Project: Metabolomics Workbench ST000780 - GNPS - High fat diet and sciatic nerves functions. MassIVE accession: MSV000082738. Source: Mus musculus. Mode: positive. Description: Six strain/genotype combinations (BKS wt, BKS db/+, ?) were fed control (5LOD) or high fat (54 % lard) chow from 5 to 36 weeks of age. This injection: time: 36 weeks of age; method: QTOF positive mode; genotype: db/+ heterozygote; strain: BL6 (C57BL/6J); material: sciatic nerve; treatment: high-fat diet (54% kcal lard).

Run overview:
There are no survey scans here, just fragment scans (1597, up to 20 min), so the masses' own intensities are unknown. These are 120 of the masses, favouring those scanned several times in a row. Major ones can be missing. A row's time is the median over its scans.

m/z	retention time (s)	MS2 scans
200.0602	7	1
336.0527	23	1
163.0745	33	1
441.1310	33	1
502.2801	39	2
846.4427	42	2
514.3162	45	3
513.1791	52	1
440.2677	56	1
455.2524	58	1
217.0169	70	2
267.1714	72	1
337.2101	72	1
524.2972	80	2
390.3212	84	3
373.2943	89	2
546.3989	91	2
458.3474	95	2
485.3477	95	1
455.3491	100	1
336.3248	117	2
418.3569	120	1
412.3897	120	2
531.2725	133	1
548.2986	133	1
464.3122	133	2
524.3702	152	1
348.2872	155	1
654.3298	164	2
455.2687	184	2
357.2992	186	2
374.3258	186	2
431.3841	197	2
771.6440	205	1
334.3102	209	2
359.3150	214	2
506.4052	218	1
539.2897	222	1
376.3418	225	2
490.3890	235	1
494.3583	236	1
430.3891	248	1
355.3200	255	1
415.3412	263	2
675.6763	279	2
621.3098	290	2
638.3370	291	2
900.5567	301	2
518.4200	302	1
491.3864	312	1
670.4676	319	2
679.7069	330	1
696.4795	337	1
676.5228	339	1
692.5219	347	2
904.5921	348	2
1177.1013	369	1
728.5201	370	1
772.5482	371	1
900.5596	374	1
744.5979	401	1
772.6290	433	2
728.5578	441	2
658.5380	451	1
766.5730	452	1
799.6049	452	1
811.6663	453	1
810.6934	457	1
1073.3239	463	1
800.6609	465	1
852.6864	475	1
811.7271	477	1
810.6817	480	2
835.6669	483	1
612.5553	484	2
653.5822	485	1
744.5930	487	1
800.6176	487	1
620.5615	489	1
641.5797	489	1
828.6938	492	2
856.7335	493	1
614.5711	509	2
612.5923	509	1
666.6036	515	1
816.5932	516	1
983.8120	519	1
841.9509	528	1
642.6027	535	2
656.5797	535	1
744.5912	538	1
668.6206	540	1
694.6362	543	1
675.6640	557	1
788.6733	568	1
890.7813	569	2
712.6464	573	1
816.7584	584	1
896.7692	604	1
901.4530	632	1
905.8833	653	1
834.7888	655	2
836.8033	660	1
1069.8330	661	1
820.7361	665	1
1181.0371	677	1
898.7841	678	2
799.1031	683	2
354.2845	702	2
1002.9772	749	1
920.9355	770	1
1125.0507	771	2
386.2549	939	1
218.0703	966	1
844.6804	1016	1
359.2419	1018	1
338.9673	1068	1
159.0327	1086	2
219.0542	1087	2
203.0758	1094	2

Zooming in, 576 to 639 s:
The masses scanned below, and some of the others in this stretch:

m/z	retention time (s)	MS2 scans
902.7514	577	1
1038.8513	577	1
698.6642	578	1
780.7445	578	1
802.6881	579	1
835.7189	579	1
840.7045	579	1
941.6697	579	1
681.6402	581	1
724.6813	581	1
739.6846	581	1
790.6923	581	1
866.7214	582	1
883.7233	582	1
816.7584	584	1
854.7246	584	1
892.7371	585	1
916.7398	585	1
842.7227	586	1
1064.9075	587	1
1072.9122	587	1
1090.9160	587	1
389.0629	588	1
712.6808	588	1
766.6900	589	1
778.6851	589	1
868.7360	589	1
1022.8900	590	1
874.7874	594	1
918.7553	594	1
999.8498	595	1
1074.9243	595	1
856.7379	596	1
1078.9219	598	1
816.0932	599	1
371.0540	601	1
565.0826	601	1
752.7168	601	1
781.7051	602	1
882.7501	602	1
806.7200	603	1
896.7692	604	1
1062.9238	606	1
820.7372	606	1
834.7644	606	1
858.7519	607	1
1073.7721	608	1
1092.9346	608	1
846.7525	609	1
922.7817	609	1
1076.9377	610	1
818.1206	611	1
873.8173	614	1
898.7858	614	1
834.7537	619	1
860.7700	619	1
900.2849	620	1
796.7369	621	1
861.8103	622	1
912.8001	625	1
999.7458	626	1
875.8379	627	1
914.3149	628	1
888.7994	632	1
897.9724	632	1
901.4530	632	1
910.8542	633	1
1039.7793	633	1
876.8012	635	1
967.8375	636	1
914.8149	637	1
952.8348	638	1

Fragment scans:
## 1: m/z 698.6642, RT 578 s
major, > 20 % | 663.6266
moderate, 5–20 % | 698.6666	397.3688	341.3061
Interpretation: Best ion formula, uncertain: C43H88NO5+.
Peak formulas, by exact mass:
341.3061 = C21H41O3+
397.3688 = C25H49O3+
663.6266 = C43H83O4+ (H2O + NH3 lost)
698.6666 = precursor

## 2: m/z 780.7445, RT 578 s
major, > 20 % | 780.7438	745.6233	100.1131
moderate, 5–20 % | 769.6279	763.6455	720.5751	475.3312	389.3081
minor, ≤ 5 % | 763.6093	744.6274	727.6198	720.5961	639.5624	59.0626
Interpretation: Best ion formula, uncertain: C49H98NO5+. This scan alone may not settle the call.

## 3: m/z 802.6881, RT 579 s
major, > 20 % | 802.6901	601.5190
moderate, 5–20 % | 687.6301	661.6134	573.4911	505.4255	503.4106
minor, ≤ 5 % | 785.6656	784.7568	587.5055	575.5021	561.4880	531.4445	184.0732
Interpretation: Level 3: TG 47:4 | C50H88O6 | [M+NH4]+.
Peak formulas, by exact mass:
503.4106 = C32H55O4+
505.4255 = C32H57O4+
531.4445 = C34H59O4+
561.4880 = C36H65O4+
573.4911 = C37H65O4+
575.5021 = C37H67O4+
587.5055 = C38H67O4+
601.5190 = C39H69O4+
661.6134 = C43H81O4+ (C7H11NO2 lost)
687.6301 = C45H83O4+ (C5H9NO2 lost)
785.6656 = C50H89O6+ (NH3 lost)
802.6901 = precursor

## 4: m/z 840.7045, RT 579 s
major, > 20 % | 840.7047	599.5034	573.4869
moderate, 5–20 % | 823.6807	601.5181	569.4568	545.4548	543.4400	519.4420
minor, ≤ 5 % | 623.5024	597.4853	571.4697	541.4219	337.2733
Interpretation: triacylglycerol; TG 50:6; C53H90O6; [M+NH4]+.
Peak formulas, by exact mass:
337.2733 = C21H37O3+
519.4420 = C33H59O4+
543.4400 = C35H59O4+
545.4548 = C35H61O4+
569.4568 = C37H61O4+
573.4869 = C37H65O4+
599.5034 = C39H67O4+
601.5181 = C39H69O4+
623.5024 = C41H67O4+
823.6807 = C53H91O6+ (NH3 lost)
840.7047 = precursor

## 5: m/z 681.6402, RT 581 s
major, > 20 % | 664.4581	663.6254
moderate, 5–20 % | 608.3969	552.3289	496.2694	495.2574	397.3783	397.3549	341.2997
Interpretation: Best ion formula, uncertain: C43H85O5+. Another ion of the same compound would help confirm this.

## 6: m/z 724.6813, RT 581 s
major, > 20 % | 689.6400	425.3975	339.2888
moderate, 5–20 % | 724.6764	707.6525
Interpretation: Fragments are those of a diacylglycerol. Mass fits DG 18:1_24:0, C45H86O5, as [M+NH4]+.
Peak formulas, by exact mass:
339.2888 = C21H39O3+
425.3975 = C27H53O3+
707.6525 = C45H87O5+ (NH3 lost)
724.6764 = precursor

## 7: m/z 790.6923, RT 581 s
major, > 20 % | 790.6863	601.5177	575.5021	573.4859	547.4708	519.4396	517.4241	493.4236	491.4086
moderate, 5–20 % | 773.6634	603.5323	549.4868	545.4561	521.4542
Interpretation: triacylglycerol; TG 46:3; C49H88O6; [M+NH4]+.
Peak formulas, by exact mass:
491.4086 = C31H55O4+
493.4236 = C31H57O4+
517.4241 = C33H57O4+
519.4396 = C33H59O4+
545.4561 = C35H61O4+
547.4708 = C35H63O4+
549.4868 = C35H65O4+
573.4859 = C37H65O4+
575.5021 = C37H67O4+
601.5177 = C39H69O4+ (C10H23NO2 lost)
603.5323 = C39H71O4+ (C10H21NO2 lost)
773.6634 = C49H89O6+ (NH3 lost)
790.6863 = precursor

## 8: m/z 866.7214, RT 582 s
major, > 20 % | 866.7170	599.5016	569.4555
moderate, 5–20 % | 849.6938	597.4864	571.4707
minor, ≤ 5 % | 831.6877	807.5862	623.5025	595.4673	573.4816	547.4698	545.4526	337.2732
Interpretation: [M+NH4]+ of TG 52:7, C55H92O6 (rule-based lipid annotation).
Peak formulas, by exact mass:
337.2732 = C21H37O3+
569.4555 = C37H61O4+
571.4707 = C37H63O4+
597.4864 = C39H65O4+
599.5016 = C39H67O4+
623.5025 = C41H67O4+
831.6877 = C55H91O5+ (H2O + NH3 lost)
849.6938 = C55H93O6+ (NH3 lost)
866.7170 = precursor

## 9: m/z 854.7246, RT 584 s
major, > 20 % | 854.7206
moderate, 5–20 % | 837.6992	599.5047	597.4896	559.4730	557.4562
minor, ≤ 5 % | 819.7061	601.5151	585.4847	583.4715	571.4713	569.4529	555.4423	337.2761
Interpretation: Level 3: TG 51:6 | C54H92O6 | [M+NH4]+. Only the total of carbons and double bonds is known.
Peak formulas, by exact mass:
337.2761 = C21H37O3+
555.4423 = C36H59O4+
557.4562 = C36H61O4+
559.4730 = C36H63O4+
571.4713 = C37H63O4+
583.4715 = C38H63O4+
597.4896 = C39H65O4+
599.5047 = C39H67O4+
837.6992 = C54H93O6+ (NH3 lost)
854.7206 = precursor

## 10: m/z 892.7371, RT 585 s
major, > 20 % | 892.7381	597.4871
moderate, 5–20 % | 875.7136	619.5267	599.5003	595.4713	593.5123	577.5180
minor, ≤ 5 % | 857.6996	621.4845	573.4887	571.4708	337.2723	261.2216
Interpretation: [M+NH4]+ of TG 54:8, C57H94O6 (rule-based lipid annotation). Only the total of carbons and double bonds is known.
Peak formulas, by exact mass:
261.2216 = C18H29O+
571.4708 = C37H63O4+
573.4887 = C37H65O4+
577.5180 = C37H69O4+
593.5123 = C37H69O5+
595.4713 = C39H63O4+
597.4871 = C39H65O4+
857.6996 = C57H93O5+ (H2O + NH3 lost)
875.7136 = C57H95O6+ (NH3 lost)
892.7381 = precursor

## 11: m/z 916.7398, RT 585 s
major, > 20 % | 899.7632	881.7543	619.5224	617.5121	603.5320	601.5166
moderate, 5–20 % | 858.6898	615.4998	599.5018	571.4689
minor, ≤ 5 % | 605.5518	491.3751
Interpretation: Best ion formula, uncertain: C59H98NO6+.
Peak formulas, by exact mass:
599.5018 = C39H67O4+
601.5166 = C39H69O4+
615.4998 = C39H67O5+
617.5121 = C39H69O5+

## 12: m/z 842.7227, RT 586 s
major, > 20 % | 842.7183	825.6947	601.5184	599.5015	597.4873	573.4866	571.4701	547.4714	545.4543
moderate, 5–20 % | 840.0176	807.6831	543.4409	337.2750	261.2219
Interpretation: triacylglycerol; TG 50:5; C53H92O6; [M+NH4]+.
Peak formulas, by exact mass:
261.2219 = C18H29O+
337.2750 = C21H37O3+
543.4409 = C35H59O4+
545.4543 = C35H61O4+
547.4714 = C35H63O4+
571.4701 = C37H63O4+
573.4866 = C37H65O4+
597.4873 = C39H65O4+
599.5015 = C39H67O4+
601.5184 = C39H69O4+
807.6831 = C53H91O5+ (H2O + NH3 lost)
825.6947 = C53H93O6+ (NH3 lost)
842.7183 = precursor

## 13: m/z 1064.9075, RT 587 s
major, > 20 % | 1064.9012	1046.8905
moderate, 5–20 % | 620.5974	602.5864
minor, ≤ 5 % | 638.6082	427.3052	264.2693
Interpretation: Likely formula C64H121NO10 ([M+H]+, ion C64H122NO10+).

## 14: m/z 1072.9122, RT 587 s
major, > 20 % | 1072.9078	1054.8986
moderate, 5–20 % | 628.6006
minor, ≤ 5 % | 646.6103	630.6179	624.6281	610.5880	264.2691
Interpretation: Lipid HexCer 60:5;O3 (C66H121NO9, [M+H]+); chains and positions are not fixed.
Peak formulas, by exact mass:
264.2691 = C18H34N+
624.6281 = C40H82NO3+
630.6179 = C42H80NO2+
1054.8986 = C66H120NO8+ (H2O lost)
1072.9078 = precursor

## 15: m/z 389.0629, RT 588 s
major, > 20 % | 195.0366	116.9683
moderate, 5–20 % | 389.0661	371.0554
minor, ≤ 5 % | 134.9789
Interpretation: The ion at 195.0366 would be the monomer if this is a proton-bound dimer. Neutral losses: H2O to 371.0554. Formula: undetermined. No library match.

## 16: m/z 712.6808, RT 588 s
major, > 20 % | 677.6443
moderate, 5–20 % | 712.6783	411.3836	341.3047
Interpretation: Likely formula C44H86O5 ([M+NH4]+, ion C44H90NO5+). Class: Glycerolipids.
Peak formulas, by exact mass:
341.3047 = C21H41O3+
411.3836 = C26H51O3+
677.6443 = C44H85O4+ (H2O + NH3 lost)
712.6783 = precursor

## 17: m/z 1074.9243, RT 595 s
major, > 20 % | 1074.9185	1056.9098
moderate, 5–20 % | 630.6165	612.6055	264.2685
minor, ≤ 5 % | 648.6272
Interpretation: Likely formula C66H123NO9 ([M+H]+, ion C66H124NO9+).

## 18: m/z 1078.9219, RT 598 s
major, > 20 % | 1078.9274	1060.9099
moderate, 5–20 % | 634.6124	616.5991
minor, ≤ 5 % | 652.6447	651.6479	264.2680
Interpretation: Likely formula C65H123NO10 ([M+H]+, ion C65H124NO10+). Class: Sphingolipids.
Ranked candidates for C65H123NO10 [M+H]+:
0.23 CCCCCCC=CCCCCCCCCCC(=O)OC1C(OCC(NC(=O)C(O)CCCCCCCCCCCCCCCCCCCCCC)C(O)C=CCCCCCCCCCCCC)OC(CO)C(O)C1O
0.03 CCCCCCCCC=CCCCCCCCC(=O)OC1C(OCC(NC(=O)C(O)CCCCCCCCCCCCCCCCCCCCC)C(O)C=CCCCCCCCCCCCCC)OC(CO)C(O)C1O (in silico)
0.74 not listed
Peak formulas, by exact mass:
634.6124 = C41H80NO3+
652.6447 = C45H82NO+
1060.9099 = C65H122NO9+ (H2O lost)
1078.9274 = precursor

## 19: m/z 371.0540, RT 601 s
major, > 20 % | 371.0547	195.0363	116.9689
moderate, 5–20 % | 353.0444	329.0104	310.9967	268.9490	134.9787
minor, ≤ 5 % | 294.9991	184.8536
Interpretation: Reads as metal adduct ion.

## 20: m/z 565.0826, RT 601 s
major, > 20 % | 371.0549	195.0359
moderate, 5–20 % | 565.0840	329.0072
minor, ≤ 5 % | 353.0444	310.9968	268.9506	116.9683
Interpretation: Tentative formulas, best first: C27H22N2O8PS+ 0.12. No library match.

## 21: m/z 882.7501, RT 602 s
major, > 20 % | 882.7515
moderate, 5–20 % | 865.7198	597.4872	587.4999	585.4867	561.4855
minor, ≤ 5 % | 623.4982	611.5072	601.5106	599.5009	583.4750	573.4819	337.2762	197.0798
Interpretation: The ion is C56H100NO6+. Class: Glycerolipids.
Peak formulas, by exact mass:
337.2762 = C21H37O3+
561.4855 = C36H65O4+
583.4750 = C38H63O4+
585.4867 = C38H65O4+
597.4872 = C39H65O4+
601.5106 = C38H67NO4+•
611.5072 = C40H67O4+
882.7515 = precursor

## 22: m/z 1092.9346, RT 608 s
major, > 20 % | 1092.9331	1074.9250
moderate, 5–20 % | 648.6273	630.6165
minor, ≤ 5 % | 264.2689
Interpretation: Likely formula C66H125NO10 ([M+H]+, ion C66H126NO10+). Class: Sphingolipids.
Ranked candidates for C66H125NO10 [M+H]+:
0.15 CCCCCCC=CCCCCCCCCCC(=O)OC1C(OCC(NC(=O)C(O)CCCCCCCCCCCCCCCCCCCCCC)C(O)C=CCCCCCCCCCCCCC)OC(CO)C(O)C1O
0.85 not listed
Peak formulas, by exact mass:
630.6165 = C42H80NO2+
648.6273 = C42H82NO3+
1074.9250 = C66H124NO9+ (H2O lost)
1092.9331 = precursor

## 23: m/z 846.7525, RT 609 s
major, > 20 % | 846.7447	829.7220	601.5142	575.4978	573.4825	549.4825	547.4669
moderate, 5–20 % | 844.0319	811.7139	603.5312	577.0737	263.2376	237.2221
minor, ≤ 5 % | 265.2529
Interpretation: The ion is C53H100NO6+. This scan alone may not settle the call.

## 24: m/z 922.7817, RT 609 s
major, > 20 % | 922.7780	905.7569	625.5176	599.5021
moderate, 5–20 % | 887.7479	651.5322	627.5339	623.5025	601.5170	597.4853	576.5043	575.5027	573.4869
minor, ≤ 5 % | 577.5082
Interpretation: Level 3: TG 56:7 | C59H100O6 | [M+NH4]+.
Peak formulas, by exact mass:
573.4869 = C37H65O4+
575.5027 = C37H67O4+
599.5021 = C39H67O4+
601.5170 = C39H69O4+
623.5025 = C41H67O4+
625.5176 = C41H69O4+
627.5339 = C41H71O4+
651.5322 = C43H71O4+
887.7479 = C59H99O5+ (H2O + NH3 lost)
905.7569 = C59H101O6+ (NH3 lost)
922.7780 = precursor

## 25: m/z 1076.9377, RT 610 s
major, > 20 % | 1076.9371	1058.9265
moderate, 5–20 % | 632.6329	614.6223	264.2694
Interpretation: The ion is C66H126NO9+.

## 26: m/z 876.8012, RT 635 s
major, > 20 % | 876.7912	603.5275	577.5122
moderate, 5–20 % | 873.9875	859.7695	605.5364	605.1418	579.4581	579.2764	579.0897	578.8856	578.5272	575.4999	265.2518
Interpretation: Best ion formula, uncertain: C55H106NO6+. The call may need more than this one scan.

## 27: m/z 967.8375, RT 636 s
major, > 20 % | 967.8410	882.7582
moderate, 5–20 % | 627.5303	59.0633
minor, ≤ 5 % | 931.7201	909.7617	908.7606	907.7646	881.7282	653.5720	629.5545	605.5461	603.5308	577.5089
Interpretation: Best ion formula, uncertain: C61H111N2O6+. Another ion of the same compound would help confirm this.
Peak formulas, by exact mass:
577.5089 = C39H65N2O+
603.5308 = C34H71N2O6+
605.5461 = C34H73N2O6+
627.5303 = C36H71N2O6+
629.5545 = C41H73O4+
653.5720 = C40H77O6+
882.7582 = C56H100NO6+ (C5H11N lost)
967.8410 = precursor

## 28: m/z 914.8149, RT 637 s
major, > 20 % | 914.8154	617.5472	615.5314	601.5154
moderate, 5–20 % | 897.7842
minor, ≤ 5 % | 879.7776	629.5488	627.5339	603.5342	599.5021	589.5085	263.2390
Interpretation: The ion is C58H108NO6+. This scan alone may not settle the call.

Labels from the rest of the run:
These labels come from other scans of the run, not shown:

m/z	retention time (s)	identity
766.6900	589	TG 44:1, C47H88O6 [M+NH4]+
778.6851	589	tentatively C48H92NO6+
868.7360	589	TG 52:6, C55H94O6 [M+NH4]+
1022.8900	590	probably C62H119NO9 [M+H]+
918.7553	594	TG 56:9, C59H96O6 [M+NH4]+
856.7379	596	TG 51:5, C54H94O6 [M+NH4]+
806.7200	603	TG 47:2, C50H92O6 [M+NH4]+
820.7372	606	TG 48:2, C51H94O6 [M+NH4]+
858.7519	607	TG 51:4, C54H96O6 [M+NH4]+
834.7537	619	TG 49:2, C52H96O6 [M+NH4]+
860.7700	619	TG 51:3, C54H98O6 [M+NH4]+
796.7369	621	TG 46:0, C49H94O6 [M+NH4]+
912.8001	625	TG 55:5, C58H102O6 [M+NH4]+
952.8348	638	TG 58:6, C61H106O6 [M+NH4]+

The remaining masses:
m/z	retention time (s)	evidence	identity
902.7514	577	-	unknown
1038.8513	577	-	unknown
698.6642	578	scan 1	tentatively C43H88NO5+
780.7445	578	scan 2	tentatively C49H98NO5+
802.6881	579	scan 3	TG 47:4, C50H88O6 [M+NH4]+
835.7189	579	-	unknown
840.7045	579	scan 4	TG 50:6, C53H90O6 [M+NH4]+
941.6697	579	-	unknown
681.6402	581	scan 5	tentatively C43H85O5+
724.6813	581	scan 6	DG 18:1_24:0, C45H86O5 [M+NH4]+
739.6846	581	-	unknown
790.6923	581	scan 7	TG 46:3, C49H88O6 [M+NH4]+
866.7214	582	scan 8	TG 52:7, C55H92O6 [M+NH4]+
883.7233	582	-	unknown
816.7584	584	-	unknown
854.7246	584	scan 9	TG 51:6, C54H92O6 [M+NH4]+
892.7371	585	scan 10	TG 54:8, C57H94O6 [M+NH4]+
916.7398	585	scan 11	tentatively C59H98NO6+
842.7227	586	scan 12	TG 50:5, C53H92O6 [M+NH4]+
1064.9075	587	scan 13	probably C64H121NO10 [M+H]+
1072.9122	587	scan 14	HexCer 60:5;O3, C66H121NO9 [M+H]+
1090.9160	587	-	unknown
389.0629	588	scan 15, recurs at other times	unknown (perhaps background, or a peak's tail)
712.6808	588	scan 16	probably C44H86O5 [M+NH4]+
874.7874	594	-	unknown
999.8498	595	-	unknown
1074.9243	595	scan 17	probably C66H123NO9 [M+H]+
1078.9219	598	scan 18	probably C65H123NO10 [M+H]+
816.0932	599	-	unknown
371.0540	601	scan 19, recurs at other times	probably a metal adduct ion (perhaps background, or a peak's tail)
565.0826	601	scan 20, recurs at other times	unknown (perhaps background, or a peak's tail)
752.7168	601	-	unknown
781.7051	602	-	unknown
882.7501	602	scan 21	C56H100NO6+
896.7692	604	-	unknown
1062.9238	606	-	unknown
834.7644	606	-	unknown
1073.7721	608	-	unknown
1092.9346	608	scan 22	probably C66H125NO10 [M+H]+
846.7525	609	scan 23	probably C53H100NO6+
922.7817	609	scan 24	TG 56:7, C59H100O6 [M+NH4]+
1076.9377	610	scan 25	probably C66H126NO9+
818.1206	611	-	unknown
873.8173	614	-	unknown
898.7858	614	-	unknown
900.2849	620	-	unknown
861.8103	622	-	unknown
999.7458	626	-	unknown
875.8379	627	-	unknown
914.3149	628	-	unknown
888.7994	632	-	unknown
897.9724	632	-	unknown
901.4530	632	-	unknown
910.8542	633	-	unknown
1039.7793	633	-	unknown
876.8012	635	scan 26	tentatively C55H106NO6+
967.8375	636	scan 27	tentatively C61H111N2O6+
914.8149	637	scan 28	probably C58H108NO6+